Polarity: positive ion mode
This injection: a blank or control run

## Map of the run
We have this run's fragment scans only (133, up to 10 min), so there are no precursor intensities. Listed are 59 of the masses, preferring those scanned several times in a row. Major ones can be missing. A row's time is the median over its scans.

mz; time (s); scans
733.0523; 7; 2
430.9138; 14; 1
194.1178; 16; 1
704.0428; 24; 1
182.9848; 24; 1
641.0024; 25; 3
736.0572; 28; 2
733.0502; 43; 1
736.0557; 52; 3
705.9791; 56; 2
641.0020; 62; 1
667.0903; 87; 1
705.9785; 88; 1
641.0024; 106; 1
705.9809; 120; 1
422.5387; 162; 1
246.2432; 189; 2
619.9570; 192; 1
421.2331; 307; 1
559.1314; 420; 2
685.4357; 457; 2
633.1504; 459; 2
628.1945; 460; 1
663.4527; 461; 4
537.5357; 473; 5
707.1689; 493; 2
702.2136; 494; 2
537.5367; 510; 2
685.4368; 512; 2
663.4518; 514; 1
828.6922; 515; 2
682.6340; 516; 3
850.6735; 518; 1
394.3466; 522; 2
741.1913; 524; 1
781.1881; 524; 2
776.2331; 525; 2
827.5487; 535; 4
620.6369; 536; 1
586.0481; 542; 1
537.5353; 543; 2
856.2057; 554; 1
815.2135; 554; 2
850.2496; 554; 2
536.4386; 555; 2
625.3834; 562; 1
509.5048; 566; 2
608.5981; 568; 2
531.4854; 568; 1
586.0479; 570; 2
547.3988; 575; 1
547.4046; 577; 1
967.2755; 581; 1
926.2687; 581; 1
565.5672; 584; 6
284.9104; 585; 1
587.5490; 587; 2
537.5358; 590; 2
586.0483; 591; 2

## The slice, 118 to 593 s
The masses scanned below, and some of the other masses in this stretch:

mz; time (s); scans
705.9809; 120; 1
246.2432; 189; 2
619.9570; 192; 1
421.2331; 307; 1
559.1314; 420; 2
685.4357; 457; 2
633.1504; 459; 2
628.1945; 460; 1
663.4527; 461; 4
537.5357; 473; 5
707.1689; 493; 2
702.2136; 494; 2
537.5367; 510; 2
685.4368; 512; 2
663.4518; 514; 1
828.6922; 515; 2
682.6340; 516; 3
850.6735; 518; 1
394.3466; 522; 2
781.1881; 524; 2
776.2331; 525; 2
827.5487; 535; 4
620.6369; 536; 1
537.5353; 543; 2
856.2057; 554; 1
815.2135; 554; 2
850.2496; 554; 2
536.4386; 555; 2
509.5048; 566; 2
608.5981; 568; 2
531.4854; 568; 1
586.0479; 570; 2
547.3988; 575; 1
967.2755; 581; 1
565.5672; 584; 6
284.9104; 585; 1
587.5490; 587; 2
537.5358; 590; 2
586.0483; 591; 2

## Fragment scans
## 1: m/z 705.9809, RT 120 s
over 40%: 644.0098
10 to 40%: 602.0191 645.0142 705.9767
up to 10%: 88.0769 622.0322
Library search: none. No formula scored well.

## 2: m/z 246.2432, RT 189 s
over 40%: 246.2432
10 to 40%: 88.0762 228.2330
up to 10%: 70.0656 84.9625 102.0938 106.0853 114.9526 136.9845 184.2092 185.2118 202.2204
Ion formula C14H32NO2+; adduct and structure open. This scan alone may not settle the call.
Peak formulas, by exact mass:
70.0656 = C4H8N+
88.0762 = C4H10NO+ (C10H22O lost)
228.2330 = C14H30NO+ (H2O lost)
246.2432 = precursor
Candidates, with the chance of each:
0.09 2-[decyl(2-hydroxyethyl)amino]ethanol, CCCCCCCCCCN(CCO)CCO as [M+H]+
0.06 Myristic acid, CCCCCCCCCCCCCC(=O)O as [M+NH4]+
0.85 none of these

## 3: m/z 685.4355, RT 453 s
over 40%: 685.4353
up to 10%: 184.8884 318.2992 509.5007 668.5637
Ion formula probably C42H63NaO4P+. This ion alone may not settle the call.

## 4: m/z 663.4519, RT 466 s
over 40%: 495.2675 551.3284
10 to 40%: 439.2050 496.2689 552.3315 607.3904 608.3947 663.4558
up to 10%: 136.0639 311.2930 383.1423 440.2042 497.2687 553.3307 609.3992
[M+H]+, C42H63O4P, CC(C)(C)c1ccc(OP(=O)(Oc2ccc(C(C)(C)C)cc2C(C)(C)C)Oc2ccc(C(C)(C)C)cc2C(C)(C)C)c(C(C)(C)C)c1, Tris(2,4-di-tert-butylphenyl)phosphate [level 2]. Class: Organic acids and derivatives / Organic phosphoric acids and derivatives.
Peak formulas, by exact mass:
383.1423 = C22H24O4P+
439.2050 = C26H32O4P+
495.2675 = C30H40O4P+ (C12H24 lost)
551.3284 = C34H48O4P+ (C8H16 lost)
607.3904 = C38H56O4P+ (C4H8 lost)
663.4558 = precursor

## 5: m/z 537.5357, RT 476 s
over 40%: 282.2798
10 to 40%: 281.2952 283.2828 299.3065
Tentatively N-[2-(hexadecanoylamino)ethyl]hexadecanamide, CCCCCCCCCCCCCCCC(=O)NCCNC(=O)CCCCCCCCCCCCCCC or a related isomer (C34H68N2O2, [M+H]+). Class: Fatty Acyls.
Peak formulas, by exact mass:
281.2952 = C18H37N2+
282.2798 = C18H36NO+
299.3065 = C18H39N2O+

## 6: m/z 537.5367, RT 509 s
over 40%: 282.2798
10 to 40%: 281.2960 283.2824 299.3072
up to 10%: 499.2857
Tentatively N-[2-(hexadecanoylamino)ethyl]hexadecanamide, CCCCCCCCCCCCCCCC(=O)NCCNC(=O)CCCCCCCCCCCCCCC or a related isomer (C34H68N2O2, [M+H]+). Class: Fatty Acyls. This scan alone may not settle the call.
Peak formulas, by exact mass:
281.2960 = C18H37N2+
282.2798 = C18H36NO+
299.3072 = C18H39N2O+

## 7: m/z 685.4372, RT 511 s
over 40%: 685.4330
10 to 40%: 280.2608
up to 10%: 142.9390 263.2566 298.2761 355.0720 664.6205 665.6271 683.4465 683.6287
Ion formula C42H63NaO4P+; adduct and structure open. This ion alone may not settle the call.

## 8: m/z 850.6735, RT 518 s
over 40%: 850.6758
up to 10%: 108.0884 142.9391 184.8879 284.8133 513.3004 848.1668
Ion formula C48H93NNaO9+; adduct and structure open. This ion alone may not settle the call.

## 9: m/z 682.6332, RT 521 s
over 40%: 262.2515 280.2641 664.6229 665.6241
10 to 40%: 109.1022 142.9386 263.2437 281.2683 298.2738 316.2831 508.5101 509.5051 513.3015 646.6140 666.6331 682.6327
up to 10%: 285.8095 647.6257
C42H84NO5+; most likely C42H83NO5 as [M+H]+. No structure assigned. This scan alone may not settle the call.
Peak formulas, by exact mass:
109.1022 = C8H13+
280.2641 = C18H34NO+
298.2738 = C18H36NO2+
508.5101 = C33H66NO2+ (C9H18O3 lost)
646.6140 = C42H80NO3+ (2 H2O lost)
664.6229 = C42H82NO4+ (H2O lost)
682.6327 = precursor

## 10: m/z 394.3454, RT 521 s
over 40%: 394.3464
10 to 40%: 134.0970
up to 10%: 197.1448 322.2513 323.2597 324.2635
Tentatively DODPA, CC(C)(C)CC(C)(C)c1ccc(Nc2ccc(C(C)(C)CC(C)(C)C)cc2)cc1 (C28H43N, [M+H]+). Class: Benzene and substituted derivatives.
Peak formulas, by exact mass:
134.0970 = C9H12N+
394.3464 = precursor
Candidates for C28H43N [M+H]+, with the chance of each:
0.70 DODPA, CC(C)(C)CC(C)(C)c1ccc(Nc2ccc(C(C)(C)CC(C)(C)C)cc2)cc1
0.12 CCCCCC(C)(C)c1ccc(Nc2ccc(C(C)(C)CCCCC)cc2)cc1
0.04 CCC(C)(C)C(C)(C)c1ccc(Nc2ccc(C(C)(C)C(C)(C)CC)cc2)cc1
0.14 none of these

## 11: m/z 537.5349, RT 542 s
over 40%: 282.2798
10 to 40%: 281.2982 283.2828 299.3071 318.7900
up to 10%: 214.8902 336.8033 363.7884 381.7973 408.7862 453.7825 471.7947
Tentatively N-[2-(hexadecanoylamino)ethyl]hexadecanamide, CCCCCCCCCCCCCCCC(=O)NCCNC(=O)CCCCCCCCCCCCCCC or a related isomer (C34H68N2O2, [M+H]+). Class: Fatty Acyls.
Peak formulas, by exact mass:
282.2798 = C18H36NO+
299.3071 = C18H39N2O+

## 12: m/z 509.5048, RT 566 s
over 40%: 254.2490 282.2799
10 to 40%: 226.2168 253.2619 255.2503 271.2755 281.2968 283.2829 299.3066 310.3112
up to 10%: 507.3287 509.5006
Tentatively N-[2-(tetradecanoylamino)ethyl]hexadecanamide, CCCCCCCCCCCCCCCC(=O)NCCNC(=O)CCCCCCCCCCCCC or a related isomer (C32H64N2O2, [M+H]+). Class: Fatty Acyls.
Peak formulas, by exact mass:
226.2168 = C14H28NO+
254.2490 = C16H32NO+
271.2755 = C16H35N2O+
282.2799 = C18H36NO+
299.3066 = C18H39N2O+
310.3112 = C20H40NO+ (C12H25NO lost)
509.5006 = precursor

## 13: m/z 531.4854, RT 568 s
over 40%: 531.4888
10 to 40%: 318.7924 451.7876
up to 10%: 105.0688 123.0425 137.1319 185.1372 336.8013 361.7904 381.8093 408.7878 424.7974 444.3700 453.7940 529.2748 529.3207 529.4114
Appears at about the same time as scan 12, and together they fit one molecule, C32H64N2O2, as [M+H]+ there and [M+Na]+ here. The ion is then C32H64N2NaO2+.

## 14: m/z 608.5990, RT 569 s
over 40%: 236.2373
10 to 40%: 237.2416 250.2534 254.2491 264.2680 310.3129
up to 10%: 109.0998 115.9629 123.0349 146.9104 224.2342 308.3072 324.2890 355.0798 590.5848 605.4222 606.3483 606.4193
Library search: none. Ranked ion formulas (unconfirmed): C39H78NO3+, score 0.93. Top candidate: [M+H]+ of C39H77NO3. If C39H78NO3+: fragments: 324.2890 C20H38NO2+, 264.2680 C18H34N+, 254.2491 C16H32NO+, 250.2534 C17H32N+, 236.2373 C16H30N+.

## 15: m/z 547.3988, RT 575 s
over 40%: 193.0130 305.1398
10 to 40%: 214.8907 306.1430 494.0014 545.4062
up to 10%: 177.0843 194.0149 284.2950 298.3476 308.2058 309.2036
C33H55O6+; most likely C33H54O6 as [M+H]+. No structure assigned. This scan alone may not settle the call.
Peak formulas, by exact mass:
193.0130 = C9H5O5+
305.1398 = C17H21O5+

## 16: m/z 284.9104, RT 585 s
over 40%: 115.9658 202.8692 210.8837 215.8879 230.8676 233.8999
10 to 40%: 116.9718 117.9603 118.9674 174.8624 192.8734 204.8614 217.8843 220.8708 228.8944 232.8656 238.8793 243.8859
Reads as inorganic or metal-containing ion.

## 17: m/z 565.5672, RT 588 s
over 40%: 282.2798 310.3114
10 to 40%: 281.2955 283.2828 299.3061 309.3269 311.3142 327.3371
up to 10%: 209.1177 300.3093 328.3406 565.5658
[M+H]+ of C36H72N2O2; probably N-[2-(hexadecanoylamino)ethyl]octadecanamide, CCCCCCCCCCCCCCCCCC(=O)NCCNC(=O)CCCCCCCCCCCCCCC or a near isomer. Class: Fatty Acyls.
Peak formulas, by exact mass:
281.2955 = C18H37N2+
282.2798 = C18H36NO+
299.3061 = C18H39N2O+
309.3269 = C20H41N2+
310.3114 = C20H40NO+
327.3371 = C20H43N2O+
565.5658 = precursor

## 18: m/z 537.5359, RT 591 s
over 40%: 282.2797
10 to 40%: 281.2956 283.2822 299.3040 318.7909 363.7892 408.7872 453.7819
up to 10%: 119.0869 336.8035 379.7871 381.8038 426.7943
Tentatively N-[2-(hexadecanoylamino)ethyl]hexadecanamide, CCCCCCCCCCCCCCCC(=O)NCCNC(=O)CCCCCCCCCCCCCCC or a related isomer (C34H68N2O2, [M+H]+). Class: Fatty Acyls.
Peak formulas, by exact mass:
281.2956 = C18H37N2+
282.2797 = C18H36NO+

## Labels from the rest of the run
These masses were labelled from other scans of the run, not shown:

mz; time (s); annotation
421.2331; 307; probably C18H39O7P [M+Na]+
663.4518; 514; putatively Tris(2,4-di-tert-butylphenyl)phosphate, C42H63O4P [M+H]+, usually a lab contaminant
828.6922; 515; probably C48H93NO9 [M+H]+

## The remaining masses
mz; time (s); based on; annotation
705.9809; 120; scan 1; unknown
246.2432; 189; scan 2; probably C14H32NO2+
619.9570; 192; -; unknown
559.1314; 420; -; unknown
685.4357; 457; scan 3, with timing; probably [M+Na]+ of the molecule that gives 663.4527 (putatively Tris(2,4-di-tert-butylphenyl)phosphate), usually a lab contaminant
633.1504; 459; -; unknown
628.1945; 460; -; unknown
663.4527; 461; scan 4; putatively Tris(2,4-di-tert-butylphenyl)phosphate, C42H63O4P [M+H]+, usually a lab contaminant
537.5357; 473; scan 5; tentatively N-[2-(hexadecanoylamino)ethyl]hexadecanamide or an isomer, C34H68N2O2 [M+H]+, usually a lab contaminant
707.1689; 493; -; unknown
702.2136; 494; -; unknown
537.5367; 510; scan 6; tentatively N-[2-(hexadecanoylamino)ethyl]hexadecanamide or an isomer, C34H68N2O2 [M+H]+, usually a lab contaminant
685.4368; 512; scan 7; probably C42H63NaO4P+
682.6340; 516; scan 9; probably C42H83NO5 [M+H]+
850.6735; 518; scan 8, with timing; probably [M+Na]+ of the molecule that gives 828.6922 (C48H93NO9)
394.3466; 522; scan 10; tentatively DODPA, C28H43N [M+H]+, usually a lab contaminant
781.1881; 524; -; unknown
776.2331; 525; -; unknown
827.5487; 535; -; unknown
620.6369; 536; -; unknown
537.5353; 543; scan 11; tentatively N-[2-(hexadecanoylamino)ethyl]hexadecanamide or an isomer, C34H68N2O2 [M+H]+, usually a lab contaminant
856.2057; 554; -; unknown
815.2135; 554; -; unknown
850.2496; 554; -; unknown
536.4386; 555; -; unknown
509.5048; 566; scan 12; tentatively N-[2-(tetradecanoylamino)ethyl]hexadecanamide or an isomer, C32H64N2O2 [M+H]+, usually a lab contaminant
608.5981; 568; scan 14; unknown
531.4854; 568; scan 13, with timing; probably [M+Na]+ of the molecule that gives 509.5048 (C32H64N2O2), usually a lab contaminant
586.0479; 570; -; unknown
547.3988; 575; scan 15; probably C33H54O6 [M+H]+
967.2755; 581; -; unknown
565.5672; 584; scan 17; likely N-[2-(hexadecanoylamino)ethyl]octadecanamide or an isomer, C36H72N2O2 [M+H]+, usually a lab contaminant
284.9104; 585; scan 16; probably an inorganic or metal-containing ion
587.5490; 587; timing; probably [M+Na]+ of the molecule that gives 565.5672 (likely N-[2-(hexadecanoylamino)ethyl]octadecanamide or an isomer), usually a lab contaminant
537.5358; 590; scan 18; tentatively N-[2-(hexadecanoylamino)ethyl]hexadecanamide or an isomer, C34H68N2O2 [M+H]+, usually a lab contaminant
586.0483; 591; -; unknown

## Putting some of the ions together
- At 461 s, 2 masses probably come from one molecule, putatively Tris(2,4-di-tert-butylphenyl)phosphate (C42H63O4P), usually a lab contaminant: 663.4527 [M+H]+ and 685.4357 [M+Na]+.
- At 515 s, 2 masses probably come from one molecule, C48H93NO9: 828.6922 [M+H]+ and 850.6735 [M+Na]+.
- At 566 s, 2 masses probably come from one molecule, tentatively N-[2-(tetradecanoylamino)ethyl]hexadecanamide or an isomer (C32H64N2O2), usually a lab contaminant: 509.5048 [M+H]+ and 531.4854 [M+Na]+.
- At 584 s, 2 masses probably come from one molecule, likely N-[2-(hexadecanoylamino)ethyl]octadecanamide or an isomer (C36H72N2O2), usually a lab contaminant: 565.5672 [M+H]+ and 587.5490 [M+Na]+.